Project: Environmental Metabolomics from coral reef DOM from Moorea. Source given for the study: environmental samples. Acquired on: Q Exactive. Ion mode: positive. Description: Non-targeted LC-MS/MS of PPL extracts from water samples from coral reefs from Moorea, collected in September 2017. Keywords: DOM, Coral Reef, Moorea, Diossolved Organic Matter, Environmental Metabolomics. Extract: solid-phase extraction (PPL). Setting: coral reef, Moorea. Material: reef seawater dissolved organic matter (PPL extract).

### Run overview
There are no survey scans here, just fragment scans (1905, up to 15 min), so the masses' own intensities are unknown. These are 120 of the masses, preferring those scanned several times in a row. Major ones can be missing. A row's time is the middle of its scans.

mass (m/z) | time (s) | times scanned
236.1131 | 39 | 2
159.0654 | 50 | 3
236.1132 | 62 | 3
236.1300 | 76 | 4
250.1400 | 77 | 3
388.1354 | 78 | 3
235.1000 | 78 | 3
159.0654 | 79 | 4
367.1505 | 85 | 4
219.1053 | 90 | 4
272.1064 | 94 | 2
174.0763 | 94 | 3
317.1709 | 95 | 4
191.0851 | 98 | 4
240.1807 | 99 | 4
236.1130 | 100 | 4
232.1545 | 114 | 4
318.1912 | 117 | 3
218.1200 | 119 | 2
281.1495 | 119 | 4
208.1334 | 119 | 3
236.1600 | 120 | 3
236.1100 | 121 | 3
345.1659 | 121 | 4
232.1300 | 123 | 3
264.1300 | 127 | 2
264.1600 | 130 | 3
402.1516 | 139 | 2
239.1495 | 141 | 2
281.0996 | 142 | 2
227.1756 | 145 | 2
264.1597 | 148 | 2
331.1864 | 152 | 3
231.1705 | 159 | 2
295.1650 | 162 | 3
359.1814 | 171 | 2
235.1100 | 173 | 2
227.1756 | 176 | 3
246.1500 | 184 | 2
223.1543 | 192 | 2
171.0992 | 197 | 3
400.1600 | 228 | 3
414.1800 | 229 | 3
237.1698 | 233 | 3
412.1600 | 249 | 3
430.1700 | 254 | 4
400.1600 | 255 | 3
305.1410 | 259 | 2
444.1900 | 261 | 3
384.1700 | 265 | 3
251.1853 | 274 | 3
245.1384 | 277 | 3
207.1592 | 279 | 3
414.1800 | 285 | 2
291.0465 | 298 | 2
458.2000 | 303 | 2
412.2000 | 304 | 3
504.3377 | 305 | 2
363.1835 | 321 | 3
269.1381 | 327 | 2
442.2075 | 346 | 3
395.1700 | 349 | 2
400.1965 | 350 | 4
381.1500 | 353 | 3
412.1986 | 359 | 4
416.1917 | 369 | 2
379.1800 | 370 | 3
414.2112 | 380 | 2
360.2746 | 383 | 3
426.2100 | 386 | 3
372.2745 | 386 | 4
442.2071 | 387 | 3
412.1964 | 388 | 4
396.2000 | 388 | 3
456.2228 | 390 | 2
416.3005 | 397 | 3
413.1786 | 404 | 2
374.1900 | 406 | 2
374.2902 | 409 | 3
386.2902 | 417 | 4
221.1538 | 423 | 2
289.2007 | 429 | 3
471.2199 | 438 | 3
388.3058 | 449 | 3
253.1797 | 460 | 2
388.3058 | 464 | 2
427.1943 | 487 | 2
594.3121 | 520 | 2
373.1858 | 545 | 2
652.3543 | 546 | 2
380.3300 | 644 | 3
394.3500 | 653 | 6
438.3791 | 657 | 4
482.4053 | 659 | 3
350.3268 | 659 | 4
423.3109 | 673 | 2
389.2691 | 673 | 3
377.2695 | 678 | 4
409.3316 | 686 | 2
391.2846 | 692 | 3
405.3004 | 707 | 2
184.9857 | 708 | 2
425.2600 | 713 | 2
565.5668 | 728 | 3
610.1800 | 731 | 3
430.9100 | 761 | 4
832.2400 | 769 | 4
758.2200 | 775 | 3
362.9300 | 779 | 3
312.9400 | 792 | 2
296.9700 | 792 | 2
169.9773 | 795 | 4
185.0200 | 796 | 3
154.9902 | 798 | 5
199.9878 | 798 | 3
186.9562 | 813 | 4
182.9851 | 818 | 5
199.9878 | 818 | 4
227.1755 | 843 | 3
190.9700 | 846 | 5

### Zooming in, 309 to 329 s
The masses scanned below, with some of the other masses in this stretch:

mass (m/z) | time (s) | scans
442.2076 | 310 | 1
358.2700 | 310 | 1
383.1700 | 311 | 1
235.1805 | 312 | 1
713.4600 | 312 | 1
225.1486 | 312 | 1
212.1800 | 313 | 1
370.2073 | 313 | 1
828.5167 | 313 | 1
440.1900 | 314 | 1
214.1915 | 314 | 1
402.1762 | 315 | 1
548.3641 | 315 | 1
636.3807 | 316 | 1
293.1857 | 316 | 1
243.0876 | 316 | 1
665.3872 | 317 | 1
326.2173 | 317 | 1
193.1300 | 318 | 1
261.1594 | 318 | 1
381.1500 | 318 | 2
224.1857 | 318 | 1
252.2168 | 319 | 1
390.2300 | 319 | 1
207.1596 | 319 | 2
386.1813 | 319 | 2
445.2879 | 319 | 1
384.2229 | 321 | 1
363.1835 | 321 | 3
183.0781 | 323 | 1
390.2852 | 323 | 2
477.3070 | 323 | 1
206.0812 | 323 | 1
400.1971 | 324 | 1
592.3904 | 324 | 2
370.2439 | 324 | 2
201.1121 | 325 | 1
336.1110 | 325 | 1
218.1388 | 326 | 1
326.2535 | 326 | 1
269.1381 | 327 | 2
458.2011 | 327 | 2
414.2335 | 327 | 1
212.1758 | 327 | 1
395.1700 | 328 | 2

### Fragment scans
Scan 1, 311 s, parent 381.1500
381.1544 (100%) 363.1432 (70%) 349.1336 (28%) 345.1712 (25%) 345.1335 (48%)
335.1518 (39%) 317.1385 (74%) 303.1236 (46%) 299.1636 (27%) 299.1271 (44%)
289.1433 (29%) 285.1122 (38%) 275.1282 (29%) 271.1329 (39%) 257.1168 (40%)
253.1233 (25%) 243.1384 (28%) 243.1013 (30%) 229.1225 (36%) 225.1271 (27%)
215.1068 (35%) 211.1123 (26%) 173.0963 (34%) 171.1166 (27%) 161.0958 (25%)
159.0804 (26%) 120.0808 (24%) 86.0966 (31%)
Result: Likely calcium adduct ion: CaC14H31NO6S+. Estimated probability 0.60.

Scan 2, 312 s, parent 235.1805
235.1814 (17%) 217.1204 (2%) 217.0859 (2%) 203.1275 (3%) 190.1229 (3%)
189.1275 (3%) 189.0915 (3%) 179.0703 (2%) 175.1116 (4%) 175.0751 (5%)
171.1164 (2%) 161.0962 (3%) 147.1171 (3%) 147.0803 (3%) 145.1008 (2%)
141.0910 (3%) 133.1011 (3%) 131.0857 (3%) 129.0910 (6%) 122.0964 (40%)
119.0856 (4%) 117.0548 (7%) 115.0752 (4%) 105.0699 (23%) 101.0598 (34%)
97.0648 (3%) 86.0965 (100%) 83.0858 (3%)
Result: Fragment formulas: 175.1116 C12H15O+, 122.0964 C8H12N+, 105.0699 C8H9+, 86.0965 C5H12N+. Ion C14H23N2O+, likely [M+H]+ of C14H22N2O; structure open. Estimated probability 0.91. Class: Carboxylic acids and derivatives.

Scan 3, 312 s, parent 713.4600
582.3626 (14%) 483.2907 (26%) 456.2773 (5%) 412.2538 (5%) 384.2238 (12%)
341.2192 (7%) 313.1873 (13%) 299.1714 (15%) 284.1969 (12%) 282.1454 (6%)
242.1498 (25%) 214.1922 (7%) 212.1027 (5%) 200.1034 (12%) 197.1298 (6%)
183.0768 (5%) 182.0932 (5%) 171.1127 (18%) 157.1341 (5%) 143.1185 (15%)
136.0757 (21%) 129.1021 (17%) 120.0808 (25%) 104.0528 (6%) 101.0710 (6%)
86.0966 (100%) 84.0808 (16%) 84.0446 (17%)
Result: Low-mass fragments fit 171.1127 C8H15N2O2+, 136.0757 C8H10NO+, 120.0808 C8H10N+, 86.0966 C5H12N+, 84.0446 C4H6NO+. Possible markers: 136.0757 (tyrosine immonium), 120.0808 (phenylalanine immonium), 86.0966 (leucine or isoleucine immonium).

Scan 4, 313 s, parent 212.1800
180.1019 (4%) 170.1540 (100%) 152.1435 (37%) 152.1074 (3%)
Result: Unknown.

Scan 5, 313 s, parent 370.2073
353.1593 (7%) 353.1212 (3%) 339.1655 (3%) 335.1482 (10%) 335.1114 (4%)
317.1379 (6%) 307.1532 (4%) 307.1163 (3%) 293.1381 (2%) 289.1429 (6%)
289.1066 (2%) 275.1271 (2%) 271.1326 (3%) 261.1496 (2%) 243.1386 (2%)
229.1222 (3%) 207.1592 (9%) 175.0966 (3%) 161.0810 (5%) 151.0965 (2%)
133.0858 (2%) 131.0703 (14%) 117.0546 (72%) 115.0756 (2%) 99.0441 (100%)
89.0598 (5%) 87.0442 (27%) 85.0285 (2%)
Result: Assigned ions: 207.1592 C10H23O4+, 131.0703 C6H11O3+, 117.0546 C5H9O3+, 99.0441 C5H7O2+, 89.0598 C4H9O2+, 87.0442 C4H7O2+. Ion C15H32NO9+, likely [M+NH4]+ of C15H28O9; structure open. Estimated probability 0.97. Class: Carboxylic acids and derivatives.
Ranked candidates for C15H28O9 [M+NH4]+:
COC(=O)CCOCCOCCOCCOCCOCCC(=O)O 0.10
COC(=O)CCOCCOCCOCCOCCOCC(=O)OC 0.04
not listed 0.86

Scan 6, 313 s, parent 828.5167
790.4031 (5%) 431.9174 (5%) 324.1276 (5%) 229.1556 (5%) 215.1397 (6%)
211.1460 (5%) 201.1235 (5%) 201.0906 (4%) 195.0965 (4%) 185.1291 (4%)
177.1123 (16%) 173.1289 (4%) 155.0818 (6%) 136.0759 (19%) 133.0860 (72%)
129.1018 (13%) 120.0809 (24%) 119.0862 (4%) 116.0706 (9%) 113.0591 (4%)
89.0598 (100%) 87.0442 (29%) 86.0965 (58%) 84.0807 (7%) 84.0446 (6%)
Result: Best ion formula, uncertain: C36H78NO19+. Estimated probability 0.80. Class: Organooxygen compounds. A better scan would help confirm this.

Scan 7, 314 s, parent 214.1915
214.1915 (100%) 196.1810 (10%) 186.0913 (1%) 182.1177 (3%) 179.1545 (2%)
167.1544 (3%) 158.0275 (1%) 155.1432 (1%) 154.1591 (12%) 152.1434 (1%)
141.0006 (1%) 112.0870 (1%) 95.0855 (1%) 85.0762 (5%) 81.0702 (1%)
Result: Fragments: 196.1810 C11H22N3+, 167.1544 C10H19N2+, 154.1591 C10H20N+, 85.0762 C4H9N2+. Ion C11H24N3O+, likely [M+H]+ of C11H23N3O; structure open. Estimated probability 0.86.

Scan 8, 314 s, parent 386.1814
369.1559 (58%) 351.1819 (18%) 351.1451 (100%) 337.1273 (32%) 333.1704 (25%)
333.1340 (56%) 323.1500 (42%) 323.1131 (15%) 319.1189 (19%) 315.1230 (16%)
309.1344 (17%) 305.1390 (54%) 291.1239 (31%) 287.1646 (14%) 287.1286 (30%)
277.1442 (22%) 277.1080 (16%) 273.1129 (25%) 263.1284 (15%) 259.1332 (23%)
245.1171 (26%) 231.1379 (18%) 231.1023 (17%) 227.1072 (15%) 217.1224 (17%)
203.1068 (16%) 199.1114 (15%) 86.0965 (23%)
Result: Neutral losses: NH3 to 369.1559, H2O + NH3 to 351.1451. Fragment formulas: 337.1273 C17H21O7+, 333.1340 C18H21O6+, 305.1390 C17H21O5+, 287.1286 C17H19O4+, 273.1129 C16H17O4+, 245.1171 C15H17O3+. The ion is C18H28NO8+. Estimated probability 1.00.

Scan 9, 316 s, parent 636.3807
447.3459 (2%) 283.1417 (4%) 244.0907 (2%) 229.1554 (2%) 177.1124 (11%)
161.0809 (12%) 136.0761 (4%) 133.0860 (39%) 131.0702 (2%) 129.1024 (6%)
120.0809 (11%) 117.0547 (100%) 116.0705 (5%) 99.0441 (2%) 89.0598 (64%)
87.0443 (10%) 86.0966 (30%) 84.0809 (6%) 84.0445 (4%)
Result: Assigned ions: 161.0809 C7H13O4+, 133.0860 C6H13O3+, 117.0547 C5H9O3+, 89.0598 C4H9O2+. The ion is C27H58NO15+. Estimated probability 0.98. Class: Carboxylic acids and derivatives.

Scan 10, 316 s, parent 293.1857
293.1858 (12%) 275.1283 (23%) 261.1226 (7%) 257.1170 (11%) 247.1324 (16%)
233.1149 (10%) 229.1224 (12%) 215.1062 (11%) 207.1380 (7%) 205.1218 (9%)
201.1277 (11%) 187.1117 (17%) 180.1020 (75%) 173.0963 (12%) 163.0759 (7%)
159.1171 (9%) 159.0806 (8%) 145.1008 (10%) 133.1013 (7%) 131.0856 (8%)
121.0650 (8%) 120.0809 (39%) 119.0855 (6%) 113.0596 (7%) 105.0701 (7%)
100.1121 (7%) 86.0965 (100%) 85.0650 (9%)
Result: Peaks explained: 247.1324 C15H19O3+, 229.1224 C15H17O2+, 187.1117 C13H15O+, 180.1020 C10H14NO2+, 120.0809 C8H10N+, 86.0965 C5H12N+. [M+H]+ of C16H24N2O3; a weak lead is COC(=O)C(Cc1ccccc1)NC(=O)C(N)CC(C)C or something close to it. Estimated probability 0.52. Class: Carboxylic acids and derivatives.
Ranked candidates for C16H24N2O3 [M+H]+:
COC(=O)C(Cc1ccccc1)NC(=O)C(N)CC(C)C 0.39
not listed 0.61

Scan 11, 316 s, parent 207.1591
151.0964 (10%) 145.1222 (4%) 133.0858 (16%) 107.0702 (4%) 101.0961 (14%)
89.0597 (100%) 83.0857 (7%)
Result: Assigned product ions: 133.0858 C6H13O3+, 101.0961 C6H13O+, 89.0597 C4H9O2+. The ion is C10H23O4+. Estimated probability 1.00. Class: Organooxygen compounds.

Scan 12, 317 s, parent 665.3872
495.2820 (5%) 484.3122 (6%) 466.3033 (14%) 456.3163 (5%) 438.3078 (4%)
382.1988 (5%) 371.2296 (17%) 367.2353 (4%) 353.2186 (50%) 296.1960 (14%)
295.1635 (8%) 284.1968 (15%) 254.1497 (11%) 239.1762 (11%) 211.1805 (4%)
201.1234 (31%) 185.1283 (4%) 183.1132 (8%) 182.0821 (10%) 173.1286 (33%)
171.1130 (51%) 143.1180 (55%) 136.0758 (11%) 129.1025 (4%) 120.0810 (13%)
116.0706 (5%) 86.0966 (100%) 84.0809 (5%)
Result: Low-mass fragments fit 173.1286 C8H17N2O2+, 171.1130 C8H15N2O2+, 143.1180 C7H15N2O+, 120.0810 C8H10N+, 86.0966 C5H12N+. Possible markers: 86.0966 (leucine or isoleucine immonium). Candidate ion formulas, none certain: C32H53N6O9+, score 0.16.

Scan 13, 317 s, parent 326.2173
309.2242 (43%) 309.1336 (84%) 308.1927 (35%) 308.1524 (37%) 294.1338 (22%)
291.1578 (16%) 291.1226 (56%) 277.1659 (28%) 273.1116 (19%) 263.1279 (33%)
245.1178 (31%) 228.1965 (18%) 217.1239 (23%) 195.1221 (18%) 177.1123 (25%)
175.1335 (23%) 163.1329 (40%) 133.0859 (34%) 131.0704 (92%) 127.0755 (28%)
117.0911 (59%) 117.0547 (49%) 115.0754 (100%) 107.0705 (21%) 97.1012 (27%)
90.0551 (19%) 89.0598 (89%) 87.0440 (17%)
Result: Low-mass fragments fit 163.1329 C8H19O3+, 117.0911 C6H13O2+, 117.0547 C5H9O3+, 115.0754 C6H11O2+, 89.0598 C4H9O2+. Possible markers: 89.0598 (polyethylene glycol unit). Candidate ion formulas, none certain: C14H32NO7+, score 0.17.

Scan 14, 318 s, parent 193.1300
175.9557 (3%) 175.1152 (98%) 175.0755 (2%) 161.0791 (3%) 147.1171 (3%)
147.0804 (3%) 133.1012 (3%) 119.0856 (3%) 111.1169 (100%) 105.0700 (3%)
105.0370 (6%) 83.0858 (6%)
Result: Low-mass fragments fit 111.1169 C8H15+, 83.0858 C6H11+.

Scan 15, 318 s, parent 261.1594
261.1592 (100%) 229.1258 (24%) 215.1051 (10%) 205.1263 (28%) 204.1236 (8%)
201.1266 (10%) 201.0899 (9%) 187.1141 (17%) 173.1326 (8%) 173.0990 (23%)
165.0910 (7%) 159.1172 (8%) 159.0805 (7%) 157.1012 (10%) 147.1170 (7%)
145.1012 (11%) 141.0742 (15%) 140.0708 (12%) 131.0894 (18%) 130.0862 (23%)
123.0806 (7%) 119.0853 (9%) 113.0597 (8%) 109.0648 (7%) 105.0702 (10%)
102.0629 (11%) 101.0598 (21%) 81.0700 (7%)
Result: Best ion formula, uncertain: C15H21N2O2+. Another ion of the same compound would help confirm this. Estimated probability 0.87.

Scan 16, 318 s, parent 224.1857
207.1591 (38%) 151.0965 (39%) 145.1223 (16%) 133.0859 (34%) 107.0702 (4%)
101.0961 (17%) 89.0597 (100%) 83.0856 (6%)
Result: Fragments: 207.1591 C10H23O4+, 151.0965 C6H15O4+, 145.1223 C8H17O2+, 101.0961 C6H13O+, 89.0597 C4H9O2+, 83.0856 C6H11+. Triethylene glycol monobutyl ether, CCCCOCCOCCOCCO; C10H22O4, [M+NH4]+. No standard was run. Estimated probability 0.96. Class: Organooxygen compounds.
Ranked candidates for C10H22O4 [M+NH4]+:
Triethylene glycol monobutyl ether, CCCCOCCOCCOCCO 0.96
not listed 0.04

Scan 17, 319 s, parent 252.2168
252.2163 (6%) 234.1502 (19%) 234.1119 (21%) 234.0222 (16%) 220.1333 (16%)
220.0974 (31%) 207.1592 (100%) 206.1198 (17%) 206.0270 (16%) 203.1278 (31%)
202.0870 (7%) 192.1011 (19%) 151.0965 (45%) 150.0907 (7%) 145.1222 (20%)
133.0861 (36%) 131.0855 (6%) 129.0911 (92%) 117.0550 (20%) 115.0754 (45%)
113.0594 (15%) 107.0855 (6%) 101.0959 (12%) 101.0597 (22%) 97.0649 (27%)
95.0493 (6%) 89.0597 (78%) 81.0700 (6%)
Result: Neutral losses: C2H7N to 207.1592. Ion C12H30NO4+, likely [M+NH4]+ of C12H26O4; structure open. Estimated probability 0.89. Class: Organooxygen compounds. A better scan would help confirm this.

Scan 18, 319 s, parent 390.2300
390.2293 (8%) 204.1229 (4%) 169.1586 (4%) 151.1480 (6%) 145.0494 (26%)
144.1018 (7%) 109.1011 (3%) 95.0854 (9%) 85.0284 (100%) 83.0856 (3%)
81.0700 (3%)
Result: Peaks explained: 145.0494 C6H9O4+, 95.0854 C7H11+, 85.0284 C4H5O2+. Best ion formula, uncertain: C22H32NO5+. Estimated probability 0.75.

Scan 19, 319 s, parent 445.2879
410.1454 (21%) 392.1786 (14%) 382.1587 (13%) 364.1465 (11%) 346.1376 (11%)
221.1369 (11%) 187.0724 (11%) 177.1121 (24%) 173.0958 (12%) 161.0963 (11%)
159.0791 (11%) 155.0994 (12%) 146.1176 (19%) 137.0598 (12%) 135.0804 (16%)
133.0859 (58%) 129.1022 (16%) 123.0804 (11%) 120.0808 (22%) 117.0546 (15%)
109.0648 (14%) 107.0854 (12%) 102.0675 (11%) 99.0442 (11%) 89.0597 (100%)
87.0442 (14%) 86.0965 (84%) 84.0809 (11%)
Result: Low-mass fragments fit 146.1176 C7H16NO2+, 133.0859 C6H13O3+, 120.0808 C8H10N+, 89.0597 C4H9O2+, 86.0965 C5H12N+. Possible markers: 133.0859 (polyethylene glycol unit), 120.0808 (phenylalanine immonium), 89.0597 (polyethylene glycol unit).

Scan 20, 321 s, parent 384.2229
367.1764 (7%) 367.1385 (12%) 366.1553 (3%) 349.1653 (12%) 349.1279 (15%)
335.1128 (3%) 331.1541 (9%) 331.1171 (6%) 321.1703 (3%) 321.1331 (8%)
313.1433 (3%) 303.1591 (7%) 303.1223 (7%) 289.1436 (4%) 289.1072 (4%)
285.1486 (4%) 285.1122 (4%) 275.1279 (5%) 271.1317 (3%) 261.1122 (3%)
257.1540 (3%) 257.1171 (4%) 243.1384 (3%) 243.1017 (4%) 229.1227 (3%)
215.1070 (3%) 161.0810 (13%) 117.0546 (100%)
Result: Fragments: 161.0810 C7H13O4+, 117.0546 C5H9O3+. Ion C16H34NO9+, likely [M+NH4]+ of C16H30O9; structure open. Estimated probability 0.81.

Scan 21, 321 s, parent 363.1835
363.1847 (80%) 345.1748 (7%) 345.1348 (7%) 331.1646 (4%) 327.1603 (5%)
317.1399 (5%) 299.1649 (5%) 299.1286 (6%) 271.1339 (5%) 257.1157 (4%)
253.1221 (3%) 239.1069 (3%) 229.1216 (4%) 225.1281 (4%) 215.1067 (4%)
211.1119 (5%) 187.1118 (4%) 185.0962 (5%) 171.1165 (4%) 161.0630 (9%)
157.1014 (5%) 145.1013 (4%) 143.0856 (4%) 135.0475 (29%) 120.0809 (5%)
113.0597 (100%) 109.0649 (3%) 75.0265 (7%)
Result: Low-mass fragments fit 113.0597 C6H9O2+. Candidate ion formulas, none certain: C17H31O6S+, score 0.16.

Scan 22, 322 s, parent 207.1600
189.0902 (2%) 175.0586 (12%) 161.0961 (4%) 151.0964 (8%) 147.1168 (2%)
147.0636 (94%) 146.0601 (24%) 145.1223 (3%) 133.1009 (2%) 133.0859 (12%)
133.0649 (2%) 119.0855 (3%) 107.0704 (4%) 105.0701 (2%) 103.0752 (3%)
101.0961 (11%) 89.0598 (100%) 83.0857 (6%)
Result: Elutes with scan 16, and together they fit one molecule, C10H22O4, as [M+NH4]+ there and [M+H]+ here. Fragment formulas: 133.0859 C6H13O3+, 89.0598 C4H9O2+. [M+H]+ of C10H22O4; a weak lead is Triethylene glycol monobutyl ether, CCCCOCCOCCOCCO or something close to it. Much of the strong signal is not assigned to this ion.

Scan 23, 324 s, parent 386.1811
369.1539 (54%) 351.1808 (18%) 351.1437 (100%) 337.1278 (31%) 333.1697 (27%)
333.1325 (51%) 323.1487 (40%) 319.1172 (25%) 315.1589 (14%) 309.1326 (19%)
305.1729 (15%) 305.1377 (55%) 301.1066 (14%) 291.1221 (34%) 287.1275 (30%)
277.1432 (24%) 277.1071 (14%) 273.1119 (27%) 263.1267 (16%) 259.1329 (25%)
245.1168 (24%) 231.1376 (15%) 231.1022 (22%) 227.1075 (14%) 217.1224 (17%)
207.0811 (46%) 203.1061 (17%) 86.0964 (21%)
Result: Assigned product ions: 351.1437 C18H23O7+, 305.1377 C17H21O5+. The ion is C18H28NO8+. Estimated probability 1.00.

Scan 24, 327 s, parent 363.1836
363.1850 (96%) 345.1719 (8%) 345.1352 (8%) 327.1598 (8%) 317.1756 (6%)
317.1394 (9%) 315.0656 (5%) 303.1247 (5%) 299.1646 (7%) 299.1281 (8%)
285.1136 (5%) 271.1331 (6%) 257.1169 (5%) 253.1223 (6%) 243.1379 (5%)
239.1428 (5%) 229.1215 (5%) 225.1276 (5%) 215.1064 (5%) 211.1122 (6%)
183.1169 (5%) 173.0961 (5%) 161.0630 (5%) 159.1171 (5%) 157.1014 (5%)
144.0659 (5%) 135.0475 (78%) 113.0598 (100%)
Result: Low-mass fragments fit 144.0659 C6H10NO3+, 113.0598 C6H9O2+.

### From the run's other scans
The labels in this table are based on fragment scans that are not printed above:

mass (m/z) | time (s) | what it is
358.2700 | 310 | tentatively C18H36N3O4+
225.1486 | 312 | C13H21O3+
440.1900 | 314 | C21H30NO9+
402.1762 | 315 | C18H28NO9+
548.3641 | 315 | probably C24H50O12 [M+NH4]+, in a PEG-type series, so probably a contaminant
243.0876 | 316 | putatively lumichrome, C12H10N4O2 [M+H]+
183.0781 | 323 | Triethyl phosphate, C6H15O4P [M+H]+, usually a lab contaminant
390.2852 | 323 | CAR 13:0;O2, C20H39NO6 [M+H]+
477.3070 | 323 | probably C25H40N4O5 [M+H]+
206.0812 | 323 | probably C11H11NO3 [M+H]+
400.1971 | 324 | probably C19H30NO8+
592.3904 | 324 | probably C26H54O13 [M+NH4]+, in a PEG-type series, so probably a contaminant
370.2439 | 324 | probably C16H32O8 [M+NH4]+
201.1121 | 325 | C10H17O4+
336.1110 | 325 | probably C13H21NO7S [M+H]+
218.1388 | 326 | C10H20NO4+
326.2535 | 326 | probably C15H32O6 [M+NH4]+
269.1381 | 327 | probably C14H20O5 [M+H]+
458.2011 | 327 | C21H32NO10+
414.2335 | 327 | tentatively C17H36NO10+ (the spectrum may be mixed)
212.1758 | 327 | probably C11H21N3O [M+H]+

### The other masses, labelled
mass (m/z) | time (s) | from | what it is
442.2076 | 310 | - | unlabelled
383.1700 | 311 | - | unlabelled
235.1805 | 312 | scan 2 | probably C14H22N2O [M+H]+
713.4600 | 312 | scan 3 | unlabelled
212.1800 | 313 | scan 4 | unlabelled
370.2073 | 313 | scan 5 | probably C15H28O9 [M+NH4]+
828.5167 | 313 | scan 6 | tentatively C36H78NO19+
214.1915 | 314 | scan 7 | probably C11H23N3O [M+H]+
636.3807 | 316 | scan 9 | C27H58NO15+, in a PEG-type series, so probably a contaminant
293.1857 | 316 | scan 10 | tentatively COC(=O)C(Cc1ccccc1)NC(=O)C(N)CC(C)C or an isomer, C16H24N2O3 [M+H]+
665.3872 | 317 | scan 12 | unlabelled
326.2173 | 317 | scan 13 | unlabelled
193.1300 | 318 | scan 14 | unlabelled
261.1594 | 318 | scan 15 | tentatively C15H21N2O2+
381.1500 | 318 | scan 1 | probably a calcium adduct ion
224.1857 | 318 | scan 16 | Triethylene glycol monobutyl ether, C10H22O4 [M+NH4]+, usually a lab contaminant
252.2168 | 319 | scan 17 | probably C12H26O4 [M+NH4]+
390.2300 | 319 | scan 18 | tentatively C22H32NO5+
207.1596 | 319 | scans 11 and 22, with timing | probably [M+H]+ of the molecule that gives 224.1857 (Triethylene glycol monobutyl ether), usually a lab contaminant
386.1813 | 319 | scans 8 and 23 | C18H28NO8+
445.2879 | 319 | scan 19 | unlabelled
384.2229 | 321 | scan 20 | probably C16H30O9 [M+NH4]+
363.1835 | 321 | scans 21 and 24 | unlabelled
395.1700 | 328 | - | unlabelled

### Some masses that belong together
- At 318 s, 2 masses probably come from one molecule, Triethylene glycol monobutyl ether (C10H22O4), usually a lab contaminant: 224.1857 [M+NH4]+ and 207.1596 [M+H]+.